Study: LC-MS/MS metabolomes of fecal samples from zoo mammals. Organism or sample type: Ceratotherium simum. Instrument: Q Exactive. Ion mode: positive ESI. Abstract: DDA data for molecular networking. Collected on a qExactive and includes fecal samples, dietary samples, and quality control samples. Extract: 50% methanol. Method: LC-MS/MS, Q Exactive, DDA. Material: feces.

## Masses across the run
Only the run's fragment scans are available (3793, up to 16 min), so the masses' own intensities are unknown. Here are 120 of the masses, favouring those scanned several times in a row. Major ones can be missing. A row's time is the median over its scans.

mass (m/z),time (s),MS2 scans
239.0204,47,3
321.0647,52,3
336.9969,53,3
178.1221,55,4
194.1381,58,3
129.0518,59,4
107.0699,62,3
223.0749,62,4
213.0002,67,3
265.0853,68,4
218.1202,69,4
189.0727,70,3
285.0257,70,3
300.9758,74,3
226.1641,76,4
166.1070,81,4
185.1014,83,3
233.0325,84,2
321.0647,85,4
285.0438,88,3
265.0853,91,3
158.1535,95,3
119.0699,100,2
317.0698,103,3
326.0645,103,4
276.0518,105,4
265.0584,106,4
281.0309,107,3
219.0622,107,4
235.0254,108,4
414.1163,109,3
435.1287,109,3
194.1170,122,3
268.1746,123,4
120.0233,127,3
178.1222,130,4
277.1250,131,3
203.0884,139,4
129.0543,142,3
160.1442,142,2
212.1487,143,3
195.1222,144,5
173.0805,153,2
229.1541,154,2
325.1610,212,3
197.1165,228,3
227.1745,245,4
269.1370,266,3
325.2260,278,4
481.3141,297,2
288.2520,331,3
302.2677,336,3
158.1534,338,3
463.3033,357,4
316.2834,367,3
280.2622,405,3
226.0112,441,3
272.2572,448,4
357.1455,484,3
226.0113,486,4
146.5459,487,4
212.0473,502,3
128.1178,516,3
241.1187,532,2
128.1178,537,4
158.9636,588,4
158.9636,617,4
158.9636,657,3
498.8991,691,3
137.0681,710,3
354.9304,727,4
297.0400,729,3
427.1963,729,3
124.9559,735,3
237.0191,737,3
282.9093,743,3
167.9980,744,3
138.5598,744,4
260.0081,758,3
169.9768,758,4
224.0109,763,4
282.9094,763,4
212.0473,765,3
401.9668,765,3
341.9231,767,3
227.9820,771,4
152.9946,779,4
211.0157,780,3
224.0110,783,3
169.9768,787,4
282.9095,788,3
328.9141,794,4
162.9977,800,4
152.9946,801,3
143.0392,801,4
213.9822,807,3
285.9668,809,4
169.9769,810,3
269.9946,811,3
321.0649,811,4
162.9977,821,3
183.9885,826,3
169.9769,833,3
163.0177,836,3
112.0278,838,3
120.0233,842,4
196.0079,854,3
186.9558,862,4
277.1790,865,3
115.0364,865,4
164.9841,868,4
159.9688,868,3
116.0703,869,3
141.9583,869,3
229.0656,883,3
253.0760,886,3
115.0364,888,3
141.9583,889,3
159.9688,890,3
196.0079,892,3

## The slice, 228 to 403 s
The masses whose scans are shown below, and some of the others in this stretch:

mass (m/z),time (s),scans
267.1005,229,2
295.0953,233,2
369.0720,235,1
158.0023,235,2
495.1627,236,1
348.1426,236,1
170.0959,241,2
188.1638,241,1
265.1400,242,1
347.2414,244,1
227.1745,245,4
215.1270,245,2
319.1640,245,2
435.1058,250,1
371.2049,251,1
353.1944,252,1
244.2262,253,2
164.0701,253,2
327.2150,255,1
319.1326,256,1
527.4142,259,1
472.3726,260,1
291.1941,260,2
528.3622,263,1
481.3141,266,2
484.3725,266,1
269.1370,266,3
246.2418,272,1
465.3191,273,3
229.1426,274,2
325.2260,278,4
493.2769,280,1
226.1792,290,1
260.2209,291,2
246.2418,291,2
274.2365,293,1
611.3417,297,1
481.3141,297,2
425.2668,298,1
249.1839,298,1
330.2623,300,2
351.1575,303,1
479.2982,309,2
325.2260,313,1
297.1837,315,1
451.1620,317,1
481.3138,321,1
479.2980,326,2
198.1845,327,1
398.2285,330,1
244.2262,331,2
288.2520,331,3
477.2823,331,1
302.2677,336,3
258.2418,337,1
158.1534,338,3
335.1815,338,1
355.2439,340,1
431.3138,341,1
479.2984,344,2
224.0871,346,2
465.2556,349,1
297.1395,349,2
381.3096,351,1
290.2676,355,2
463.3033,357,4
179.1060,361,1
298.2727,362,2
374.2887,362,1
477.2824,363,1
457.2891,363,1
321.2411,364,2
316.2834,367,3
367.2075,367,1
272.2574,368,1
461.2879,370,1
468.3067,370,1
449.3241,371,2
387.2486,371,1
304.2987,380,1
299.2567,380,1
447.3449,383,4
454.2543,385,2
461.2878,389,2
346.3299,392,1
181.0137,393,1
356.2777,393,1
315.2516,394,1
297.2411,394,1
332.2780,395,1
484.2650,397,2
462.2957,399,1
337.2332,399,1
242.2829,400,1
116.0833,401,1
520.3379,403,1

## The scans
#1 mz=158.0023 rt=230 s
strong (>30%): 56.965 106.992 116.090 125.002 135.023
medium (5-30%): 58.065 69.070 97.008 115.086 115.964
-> Probably not a sample metabolite as such: calcium adduct ion, CaC6H4N3+.

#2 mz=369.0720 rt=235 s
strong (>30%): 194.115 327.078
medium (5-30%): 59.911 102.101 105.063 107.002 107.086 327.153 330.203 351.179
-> Ion formula probably C18H18KO6+. This ion alone may not settle the call.

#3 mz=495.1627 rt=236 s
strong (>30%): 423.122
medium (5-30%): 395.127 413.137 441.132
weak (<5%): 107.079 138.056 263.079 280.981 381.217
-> Ion formula probably C27H27O9+. This ion alone may not settle the call.
Peaks: 395.127 C26H19O4+ | 413.137 C26H21O5+ | 423.122 C27H19O5+ | 441.132 C27H21O6+ loss of 3 H2O

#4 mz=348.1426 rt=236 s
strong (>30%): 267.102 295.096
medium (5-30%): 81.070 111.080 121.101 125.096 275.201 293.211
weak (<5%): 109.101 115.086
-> C18H22NO6+; most likely C18H18O6 as [M+NH4]+. No structure assigned.
Peaks: 81.070 C6H9+ | 109.101 C8H13+ | 111.080 C7H11O+ | 121.101 C9H13+ | 125.096 C8H13O+ | 267.102 C17H15O3+ | 295.096 C18H15O4+ loss of 2 H2O + NH3

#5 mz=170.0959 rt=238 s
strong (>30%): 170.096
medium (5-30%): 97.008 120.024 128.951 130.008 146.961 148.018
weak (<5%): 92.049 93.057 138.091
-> Ion formula probably C12H12N+.

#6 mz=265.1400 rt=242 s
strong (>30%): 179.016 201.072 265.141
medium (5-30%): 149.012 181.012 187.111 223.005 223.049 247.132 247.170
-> Ion formula probably C13H22NaO4+. This ion alone may not settle the call. Much of the strong signal is not assigned to this ion.

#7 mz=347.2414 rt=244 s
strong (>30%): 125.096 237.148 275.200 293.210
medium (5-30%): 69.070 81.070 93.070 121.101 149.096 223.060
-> C18H35O6+; most likely C18H34O6 as [M+H]+. No structure assigned.
Peaks: 69.070 C5H9+ | 81.070 C6H9+ | 93.070 C7H9+ | 121.101 C9H13+ | 125.096 C8H13O+ | 149.096 C10H13O+ | 275.200 C18H27O2+ | 293.210 C18H29O3+ loss of 3 H2O

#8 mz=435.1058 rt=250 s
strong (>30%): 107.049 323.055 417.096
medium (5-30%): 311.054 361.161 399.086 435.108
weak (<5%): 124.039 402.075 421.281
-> Composition C24H19O8+; not identified further.
Peaks: 107.049 C7H7O+ | 311.054 C17H11O6+ loss of C7H8O2 | 323.055 C18H11O6+ loss of C6H8O2 | 399.086 C24H15O6+ loss of 2 H2O | 417.096 C24H17O7+ loss of H2O | 435.108 C24H19O8+ (precursor)

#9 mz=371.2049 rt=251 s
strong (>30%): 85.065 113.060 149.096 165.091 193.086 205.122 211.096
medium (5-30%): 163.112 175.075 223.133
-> Composition C19H31O7+; not identified further.
Peaks: 85.065 C5H9O+ | 113.060 C6H9O2+ | 149.096 C10H13O+ | 163.112 C11H15O+ | 165.091 C10H13O2+ | 175.075 C11H11O2+ | 193.086 C11H13O3+ loss of C8H18O4 | 205.122 C13H17O2+ loss of C6H14O5 | 211.096 C11H15O4+ loss of C8H16O3 | 223.133 C13H19O3+ loss of C6H12O4

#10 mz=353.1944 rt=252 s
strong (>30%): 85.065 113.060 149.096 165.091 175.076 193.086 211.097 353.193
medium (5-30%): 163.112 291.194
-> Ion formula probably C19H29O6+.
Peaks: 85.065 C5H9O+ | 113.060 C6H9O2+ | 149.096 C10H13O+ | 163.112 C11H15O+ loss of C8H14O5 | 165.091 C10H13O2+ loss of C9H16O4 | 175.076 C11H11O2+ loss of C8H18O4 | 193.086 C11H13O3+ loss of C8H16O3 | 211.097 C11H15O4+ loss of C8H14O2 | 353.193 C19H29O6+ (precursor)

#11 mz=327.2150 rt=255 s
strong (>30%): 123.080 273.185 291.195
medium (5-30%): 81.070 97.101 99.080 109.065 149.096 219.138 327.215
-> C18H31O5+; most likely C18H30O5 as [M+H]+. No structure assigned.
Peaks: 81.070 C6H9+ | 97.101 C7H13+ | 99.080 C6H11O+ | 109.065 C7H9O+ | 123.080 C8H11O+ | 149.096 C10H13O+ loss of C8H18O4 | 273.185 C18H25O2+ loss of 3 H2O | 291.195 C18H27O3+ loss of 2 H2O | 327.215 C18H31O5+ (precursor)

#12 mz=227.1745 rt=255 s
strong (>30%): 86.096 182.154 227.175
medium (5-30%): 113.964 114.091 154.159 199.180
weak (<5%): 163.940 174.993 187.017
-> C12H23N2O2+; most likely C12H22N2O2 as [M+H]+. No structure assigned. Class: Carboxylic acids and derivatives.
Peaks: 86.096 C5H12N+ loss of C7H11NO2 | 114.091 C6H12NO+ loss of C6H11NO | 154.159 C10H20N+ loss of C2H3NO2 | 182.154 C11H20NO+ loss of CH3NO | 199.180 C11H23N2O+ loss of CO | 227.175 C12H23N2O2+ (precursor)
Possible structures for C12H22N2O2 [M+H]+ (probability): Cyclo(L-leucyl-leucyl), CC(C)CC1NC(=O)C(CC(C)C)NC1=O, p=51% | Cyclo-(Leu-Ile), CCC(C)C1N=C(O)C(CC(C)C)N=C1O, p=4% | something else, p=45%

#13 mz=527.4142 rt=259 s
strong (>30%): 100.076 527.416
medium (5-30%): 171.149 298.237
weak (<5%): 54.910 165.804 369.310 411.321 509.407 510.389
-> C28H55N4O5+; most likely C28H54N4O5 as [M+H]+. No structure assigned. A better scan would help confirm this.
Peaks: 100.076 C5H10NO+ | 171.149 C9H19N2O+ | 298.237 C17H32NO3+ | 369.310 C21H41N2O3+ loss of C7H14N2O2 | 411.321 C23H43N2O4+ loss of C5H12N2O | 509.407 C28H53N4O4+ loss of H2O | 510.389 C28H52N3O5+ loss of NH3 | 527.416 C28H55N4O5+ (precursor)

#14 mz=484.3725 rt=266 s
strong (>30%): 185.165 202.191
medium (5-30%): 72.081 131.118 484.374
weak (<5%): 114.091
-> Candidate ion formulas, none certain: C26H50N3O5+, score 0.79. The first would be C26H49N3O5 as [M+H]+. Assuming C26H50N3O5+: fragment formulas: 202.191 C10H24N3O+, 185.165 C10H21N2O+, 131.118 C6H15N2O+, 114.091 C6H12NO+, 72.081 C4H10N+. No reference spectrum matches.

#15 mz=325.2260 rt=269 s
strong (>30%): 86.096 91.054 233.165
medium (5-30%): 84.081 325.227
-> Denatonium, CC[N+](CC)(CC(=O)Nc1c(C)cccc1C)Cc1ccccc1; C21H29N2O, [M]+. No standard was run. Class: Carboxylic acids and derivatives.
Peaks: 84.081 C5H10N+ | 86.096 C5H12N+ | 91.054 C7H7+ benzyl/tropylium | 233.165 C14H21N2O+ loss of C7H8 | 325.227 C21H29N2O+ (precursor)
Possible structures for C21H29N2O [M]+ (probability): Denatonium, CC[N+](CC)(CC(=O)Nc1c(C)cccc1C)Cc1ccccc1, p=90% | something else, p=10%

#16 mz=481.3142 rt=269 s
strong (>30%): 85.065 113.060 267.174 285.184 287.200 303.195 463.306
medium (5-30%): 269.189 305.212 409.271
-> Composition C27H45O7+; not identified further. Class: Steroids and steroid derivatives.
Peaks: 85.065 C5H9O+ | 113.060 C6H9O2+ | 287.200 C19H27O2+ loss of C8H18O5 | 303.195 C19H27O3+ loss of C8H18O4 | 463.306 C27H43O6+ loss of H2O

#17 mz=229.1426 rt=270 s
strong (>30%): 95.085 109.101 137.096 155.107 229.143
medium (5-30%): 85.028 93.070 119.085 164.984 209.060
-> C12H21O4+; most likely C12H20O4 as [M+H]+. No structure assigned.
Peaks: 85.028 C4H5O2+ loss of C8H16O2 | 93.070 C7H9+ loss of C5H12O4 | 95.085 C7H11+ loss of C5H10O4 | 109.101 C8H13+ loss of C4H8O4 | 119.085 C9H11+ | 137.096 C9H13O+ loss of C3H8O3 | 155.107 C9H15O2+ loss of C3H6O2 | 229.143 C12H21O4+ (precursor)

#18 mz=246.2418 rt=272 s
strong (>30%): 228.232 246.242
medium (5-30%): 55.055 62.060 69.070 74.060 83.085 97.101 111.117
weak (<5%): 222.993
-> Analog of N-(10-hydroxy-10-methylundecyl)acetamide (CC(=O)NCCCCCCCCCC(C)(C)O); mass difference +2.0157, +H2. Ion C14H32NO2+, neutral C14H31NO2. Treat the relationship as a lead only.
Peaks: 55.055 C4H7+ | 62.060 C2H8NO+ loss of C12H24O | 69.070 C5H9+ | 74.060 C3H8NO+ loss of C11H24O | 83.085 C6H11+ | 97.101 C7H13+ | 111.117 C8H15+ | 228.232 C14H30NO+ loss of H2O | 246.242 C14H32NO2+ (precursor)

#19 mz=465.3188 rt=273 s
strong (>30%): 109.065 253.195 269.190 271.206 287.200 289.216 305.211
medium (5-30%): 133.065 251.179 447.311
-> Composition C27H45O6+; not identified further.
Peaks: 109.065 C7H9O+ | 133.065 C9H9O+ | 251.179 C19H23+ | 253.195 C19H25+ | 271.206 C19H27O+ loss of C8H18O5 | 287.200 C19H27O2+ loss of C8H18O4 | 289.216 C19H29O2+ loss of C8H16O4 | 305.211 C19H29O3+ loss of C8H16O3 | 447.311 C27H43O5+ loss of H2O

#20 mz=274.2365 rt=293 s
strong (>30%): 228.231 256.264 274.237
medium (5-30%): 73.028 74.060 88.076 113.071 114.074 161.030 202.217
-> C15H32NO3+; most likely C15H31NO3 as [M+H]+. No structure assigned.

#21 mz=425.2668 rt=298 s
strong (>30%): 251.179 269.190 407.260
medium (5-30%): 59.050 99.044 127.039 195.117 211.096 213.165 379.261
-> Ion formula probably C27H37O4+. May be an in-source fragment.
Peaks: 59.050 C3H7O+ | 99.044 C5H7O2+ | 127.039 C6H7O3+ | 195.117 C15H15+ | 211.096 C11H15O4+ | 251.179 C19H23+ loss of C8H14O4 | 269.190 C19H25O+ loss of C8H12O3

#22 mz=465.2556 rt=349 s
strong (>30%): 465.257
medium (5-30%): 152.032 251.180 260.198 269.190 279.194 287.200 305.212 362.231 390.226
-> C22H38N2NaO7+; most likely C22H38N2O7 as [M+Na]+. No structure assigned. This ion alone may not settle the call.
Peaks: 152.032 C5H7NNaO3+ | 251.180 C19H23+ | 260.198 C15H27NNaO+ | 269.190 C19H25O+ | 279.194 C15H28NaO3+ loss of C7H10N2O4 | 287.200 C19H27O2+ | 305.212 C19H29O3+ loss of C3H9N2NaO4 | 362.231 C19H33NNaO4+ loss of C3H5NO3 | 390.226 C22H32NO5+ | 465.257 C22H38N2NaO7+ (precursor)

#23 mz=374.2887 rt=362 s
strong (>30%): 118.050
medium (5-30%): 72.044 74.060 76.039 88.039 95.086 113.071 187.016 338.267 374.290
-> C20H40NO5+; most likely C20H39NO5 as [M+H]+. No structure assigned.
Peaks: 72.044 C3H6NO+ | 74.060 C3H8NO+ | 76.039 C2H6NO2+ | 88.039 C3H6NO2+ | 95.086 C7H11+ | 118.050 C4H8NO3+ | 374.290 C20H40NO5+ (precursor)

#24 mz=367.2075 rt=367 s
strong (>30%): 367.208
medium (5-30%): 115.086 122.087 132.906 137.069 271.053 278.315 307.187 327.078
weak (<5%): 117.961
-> Composition C18H32NaO6+; not identified further. A better scan would help confirm this.

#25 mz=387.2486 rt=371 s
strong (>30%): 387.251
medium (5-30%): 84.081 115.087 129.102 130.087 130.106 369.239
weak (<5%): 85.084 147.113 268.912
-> Neutral losses: H2O to 369.239. Candidate ion formulas, none certain: C19H35N2O6+, score 0.52. The first would be C19H34N2O6 as [M+H]+. Assuming C19H35N2O6+: fragments: 369.239 C19H33N2O5+, 147.113 C6H15N2O2+, 130.087 C6H12NO2+, 129.102 C6H13N2O+, 115.087 C5H11N2O+, 84.081 C5H10N+. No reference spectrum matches.

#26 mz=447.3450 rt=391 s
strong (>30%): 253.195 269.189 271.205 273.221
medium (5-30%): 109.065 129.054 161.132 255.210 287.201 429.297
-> Composition C28H47O4+; not identified further. A better scan would help confirm this.
Peaks: 109.065 C7H9O+ | 129.054 C6H9O3+ | 161.132 C12H17+ | 255.210 C19H27+ loss of C9H20O4 | 271.205 C19H27O+ loss of C9H20O3 | 273.221 C19H29O+ loss of C9H18O3 | 287.201 C19H27O2+ loss of C9H20O2

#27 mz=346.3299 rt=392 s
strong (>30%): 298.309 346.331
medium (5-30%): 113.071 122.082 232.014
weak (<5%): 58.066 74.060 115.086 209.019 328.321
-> Composition C20H44NO3+; not identified further.

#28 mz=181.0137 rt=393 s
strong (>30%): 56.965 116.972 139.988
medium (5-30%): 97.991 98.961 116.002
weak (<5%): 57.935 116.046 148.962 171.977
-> Likely inorganic or metal-containing ion.

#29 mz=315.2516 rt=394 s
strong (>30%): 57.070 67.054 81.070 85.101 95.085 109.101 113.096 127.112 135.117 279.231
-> Tentatively the lipid FA 18:1;O2 (C18H34O4, [M+H]+).
Peaks: 57.070 C4H9+ | 67.054 C5H7+ | 81.070 C6H9+ | 85.101 C6H13+ | 95.085 C7H11+ | 109.101 C8H13+ | 113.096 C7H13O+ | 127.112 C8H15O+ loss of C10H20O3 | 135.117 C10H15+ | 279.231 C18H31O2+ loss of 2 H2O

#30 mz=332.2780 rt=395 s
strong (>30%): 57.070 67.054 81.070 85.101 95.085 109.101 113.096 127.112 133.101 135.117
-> Comes out with scan 29, and together they fit one molecule, C18H34O4, as [M+H]+ there and [M+NH4]+ here. The ion is then C18H38NO4+.
Peaks: 57.070 C4H9+ | 67.054 C5H7+ | 81.070 C6H9+ | 85.101 C6H13+ | 95.085 C7H11+ | 109.101 C8H13+ | 113.096 C7H13O+ | 127.112 C8H15O+ | 133.101 C10H13+ | 135.117 C10H15+

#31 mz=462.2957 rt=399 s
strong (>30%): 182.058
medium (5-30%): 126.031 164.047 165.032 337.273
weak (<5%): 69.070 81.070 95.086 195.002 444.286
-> Tentatively the lipid LPE O-18:3 (C23H44NO6P, [M+H]+). A better scan would help confirm this.
Peaks: 126.031 C2H9NO3P+ | 164.047 C5H11NO3P+ | 165.032 C5H10O4P+ | 182.058 C5H13NO4P+ | 337.273 C21H37O3+ loss of C2H8NO3P

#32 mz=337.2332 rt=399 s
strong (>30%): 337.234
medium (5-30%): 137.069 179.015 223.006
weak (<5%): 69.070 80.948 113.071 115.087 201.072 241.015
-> Ion formula probably C18H34NaO4+. This ion alone may not settle the call.

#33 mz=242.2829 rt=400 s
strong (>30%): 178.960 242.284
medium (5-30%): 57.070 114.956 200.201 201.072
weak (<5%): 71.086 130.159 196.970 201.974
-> Ion formula probably C16H36N+. A better scan would help confirm this.

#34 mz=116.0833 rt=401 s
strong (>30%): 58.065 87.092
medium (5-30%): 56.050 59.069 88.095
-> Fragments with one fitting formula: 58.065 C3H8N+, 56.050 C3H6N+. No confident formula. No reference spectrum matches.

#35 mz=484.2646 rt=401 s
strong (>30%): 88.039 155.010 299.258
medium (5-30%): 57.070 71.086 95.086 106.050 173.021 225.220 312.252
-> Tentatively the lipid LPS 15:0 (C21H42NO9P, [M+H]+).
Peaks: 57.070 C4H9+ | 71.086 C5H11+ | 88.039 C3H6NO2+ | 95.086 C7H11+ | 106.050 C3H8NO3+ | 155.010 C3H8O5P+ | 173.021 C3H10O6P+ | 225.220 C15H29O+ | 299.258 C18H35O3+ loss of C3H8NO6P | 312.252 C18H34NO3+ loss of C3H9O6P

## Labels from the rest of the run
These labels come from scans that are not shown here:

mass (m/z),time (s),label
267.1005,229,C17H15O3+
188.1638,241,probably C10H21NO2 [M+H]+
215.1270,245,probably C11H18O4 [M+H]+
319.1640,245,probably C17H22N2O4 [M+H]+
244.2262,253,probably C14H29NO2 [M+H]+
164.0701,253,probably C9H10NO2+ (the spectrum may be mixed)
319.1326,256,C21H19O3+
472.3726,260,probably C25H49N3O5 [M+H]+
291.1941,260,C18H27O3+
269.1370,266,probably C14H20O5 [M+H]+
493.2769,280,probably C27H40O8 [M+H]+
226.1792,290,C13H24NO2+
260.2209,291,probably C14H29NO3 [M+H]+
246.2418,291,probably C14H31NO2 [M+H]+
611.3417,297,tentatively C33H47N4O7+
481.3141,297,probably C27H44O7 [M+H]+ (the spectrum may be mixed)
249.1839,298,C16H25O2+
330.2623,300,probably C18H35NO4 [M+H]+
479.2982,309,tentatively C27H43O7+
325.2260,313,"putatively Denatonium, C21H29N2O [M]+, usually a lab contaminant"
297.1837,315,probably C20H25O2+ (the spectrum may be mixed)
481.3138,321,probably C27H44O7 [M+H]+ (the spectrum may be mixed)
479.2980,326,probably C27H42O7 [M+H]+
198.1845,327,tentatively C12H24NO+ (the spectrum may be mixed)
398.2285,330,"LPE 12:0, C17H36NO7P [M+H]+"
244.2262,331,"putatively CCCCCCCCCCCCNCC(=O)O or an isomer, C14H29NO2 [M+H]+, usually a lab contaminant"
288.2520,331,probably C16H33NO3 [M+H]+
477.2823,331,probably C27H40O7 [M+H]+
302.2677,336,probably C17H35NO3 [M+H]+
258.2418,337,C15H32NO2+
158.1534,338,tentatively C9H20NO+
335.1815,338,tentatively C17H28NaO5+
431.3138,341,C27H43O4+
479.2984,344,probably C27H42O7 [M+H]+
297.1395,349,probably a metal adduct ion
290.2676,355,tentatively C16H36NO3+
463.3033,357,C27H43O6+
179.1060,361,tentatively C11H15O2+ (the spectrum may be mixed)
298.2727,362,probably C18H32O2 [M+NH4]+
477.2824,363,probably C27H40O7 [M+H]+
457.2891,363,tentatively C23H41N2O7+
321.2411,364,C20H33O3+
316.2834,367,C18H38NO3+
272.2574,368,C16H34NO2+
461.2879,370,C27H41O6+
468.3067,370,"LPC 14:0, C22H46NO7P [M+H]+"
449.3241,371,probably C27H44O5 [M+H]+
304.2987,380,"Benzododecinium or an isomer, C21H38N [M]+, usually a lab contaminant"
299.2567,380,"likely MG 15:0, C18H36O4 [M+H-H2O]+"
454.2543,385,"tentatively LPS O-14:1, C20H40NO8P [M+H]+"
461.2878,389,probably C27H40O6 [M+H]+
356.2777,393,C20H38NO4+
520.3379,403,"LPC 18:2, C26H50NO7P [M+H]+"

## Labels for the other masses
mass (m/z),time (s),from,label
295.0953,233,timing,probably [M+H-2H2O]+ of the molecule that gives 348.1426 (C18H18O6)
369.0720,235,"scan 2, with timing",probably [M+K]+ of the molecule that gives 348.1426 (C18H18O6)
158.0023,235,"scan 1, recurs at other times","probably a calcium adduct ion (perhaps background, or a peak's tail)"
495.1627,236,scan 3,tentatively C27H27O9+
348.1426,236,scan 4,probably C18H18O6 [M+NH4]+
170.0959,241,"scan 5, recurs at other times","tentatively C12H12N+ (perhaps background, or a peak's tail)"
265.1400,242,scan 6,tentatively C13H22NaO4+ (the spectrum may be mixed)
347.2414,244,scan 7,probably C18H34O6 [M+H]+
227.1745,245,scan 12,probably C12H22N2O2 [M+H]+
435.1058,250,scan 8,C24H19O8+
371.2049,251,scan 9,C19H31O7+
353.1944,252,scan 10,tentatively C19H29O6+
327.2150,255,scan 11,probably C18H30O5 [M+H]+
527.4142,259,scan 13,probably C28H54N4O5 [M+H]+
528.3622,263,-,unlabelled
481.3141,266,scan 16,C27H45O7+
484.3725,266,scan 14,unlabelled
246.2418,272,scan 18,C14H32NO2+
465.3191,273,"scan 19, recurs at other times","C27H45O6+ (perhaps background, or a peak's tail)"
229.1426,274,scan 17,probably C12H20O4 [M+H]+
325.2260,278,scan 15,"Denatonium, C21H29N2O [M]+, usually a lab contaminant"
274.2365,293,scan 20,probably C15H31NO3 [M+H]+
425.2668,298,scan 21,tentatively C27H37O4+
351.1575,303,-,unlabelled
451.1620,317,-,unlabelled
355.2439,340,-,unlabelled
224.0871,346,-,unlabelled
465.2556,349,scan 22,probably C22H38N2O7 [M+Na]+
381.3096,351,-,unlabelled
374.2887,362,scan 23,probably C20H39NO5 [M+H]+
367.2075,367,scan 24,probably C18H32NaO6+
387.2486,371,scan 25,unlabelled
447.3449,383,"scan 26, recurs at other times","probably C28H47O4+ (perhaps background, or a peak's tail)"
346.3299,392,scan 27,probably C20H44NO3+
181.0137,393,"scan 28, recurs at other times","probably an inorganic or metal-containing ion (perhaps background, or a peak's tail)"
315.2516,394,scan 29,"tentatively FA 18:1;O2, C18H34O4 [M+H]+"
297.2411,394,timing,probably [M+H-H2O]+ of the molecule that gives 315.2516 (tentatively FA 18:1;O2)
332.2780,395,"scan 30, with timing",probably [M+NH4]+ of the molecule that gives 315.2516 (tentatively FA 18:1;O2)
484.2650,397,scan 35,"tentatively LPS 15:0, C21H42NO9P [M+H]+"
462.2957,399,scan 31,"tentatively LPE O-18:3, C23H44NO6P [M+H]+"
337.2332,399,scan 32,tentatively C18H34NaO4+
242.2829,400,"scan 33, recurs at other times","tentatively C16H36N+ (perhaps background, or a peak's tail)"
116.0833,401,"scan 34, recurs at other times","unlabelled (perhaps background, or a peak's tail)"

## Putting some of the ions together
- At 236 s, 3 masses probably come from one molecule, C18H18O6: 348.1426 [M+NH4]+, 369.0720 [M+K]+ and 295.0953 [M+H-2H2O]+.
- At 394 s, 3 masses probably come from one molecule, tentatively FA 18:1;O2 (C18H34O4): 315.2516 [M+H]+, 332.2780 [M+NH4]+ and 297.2411 [M+H-H2O]+.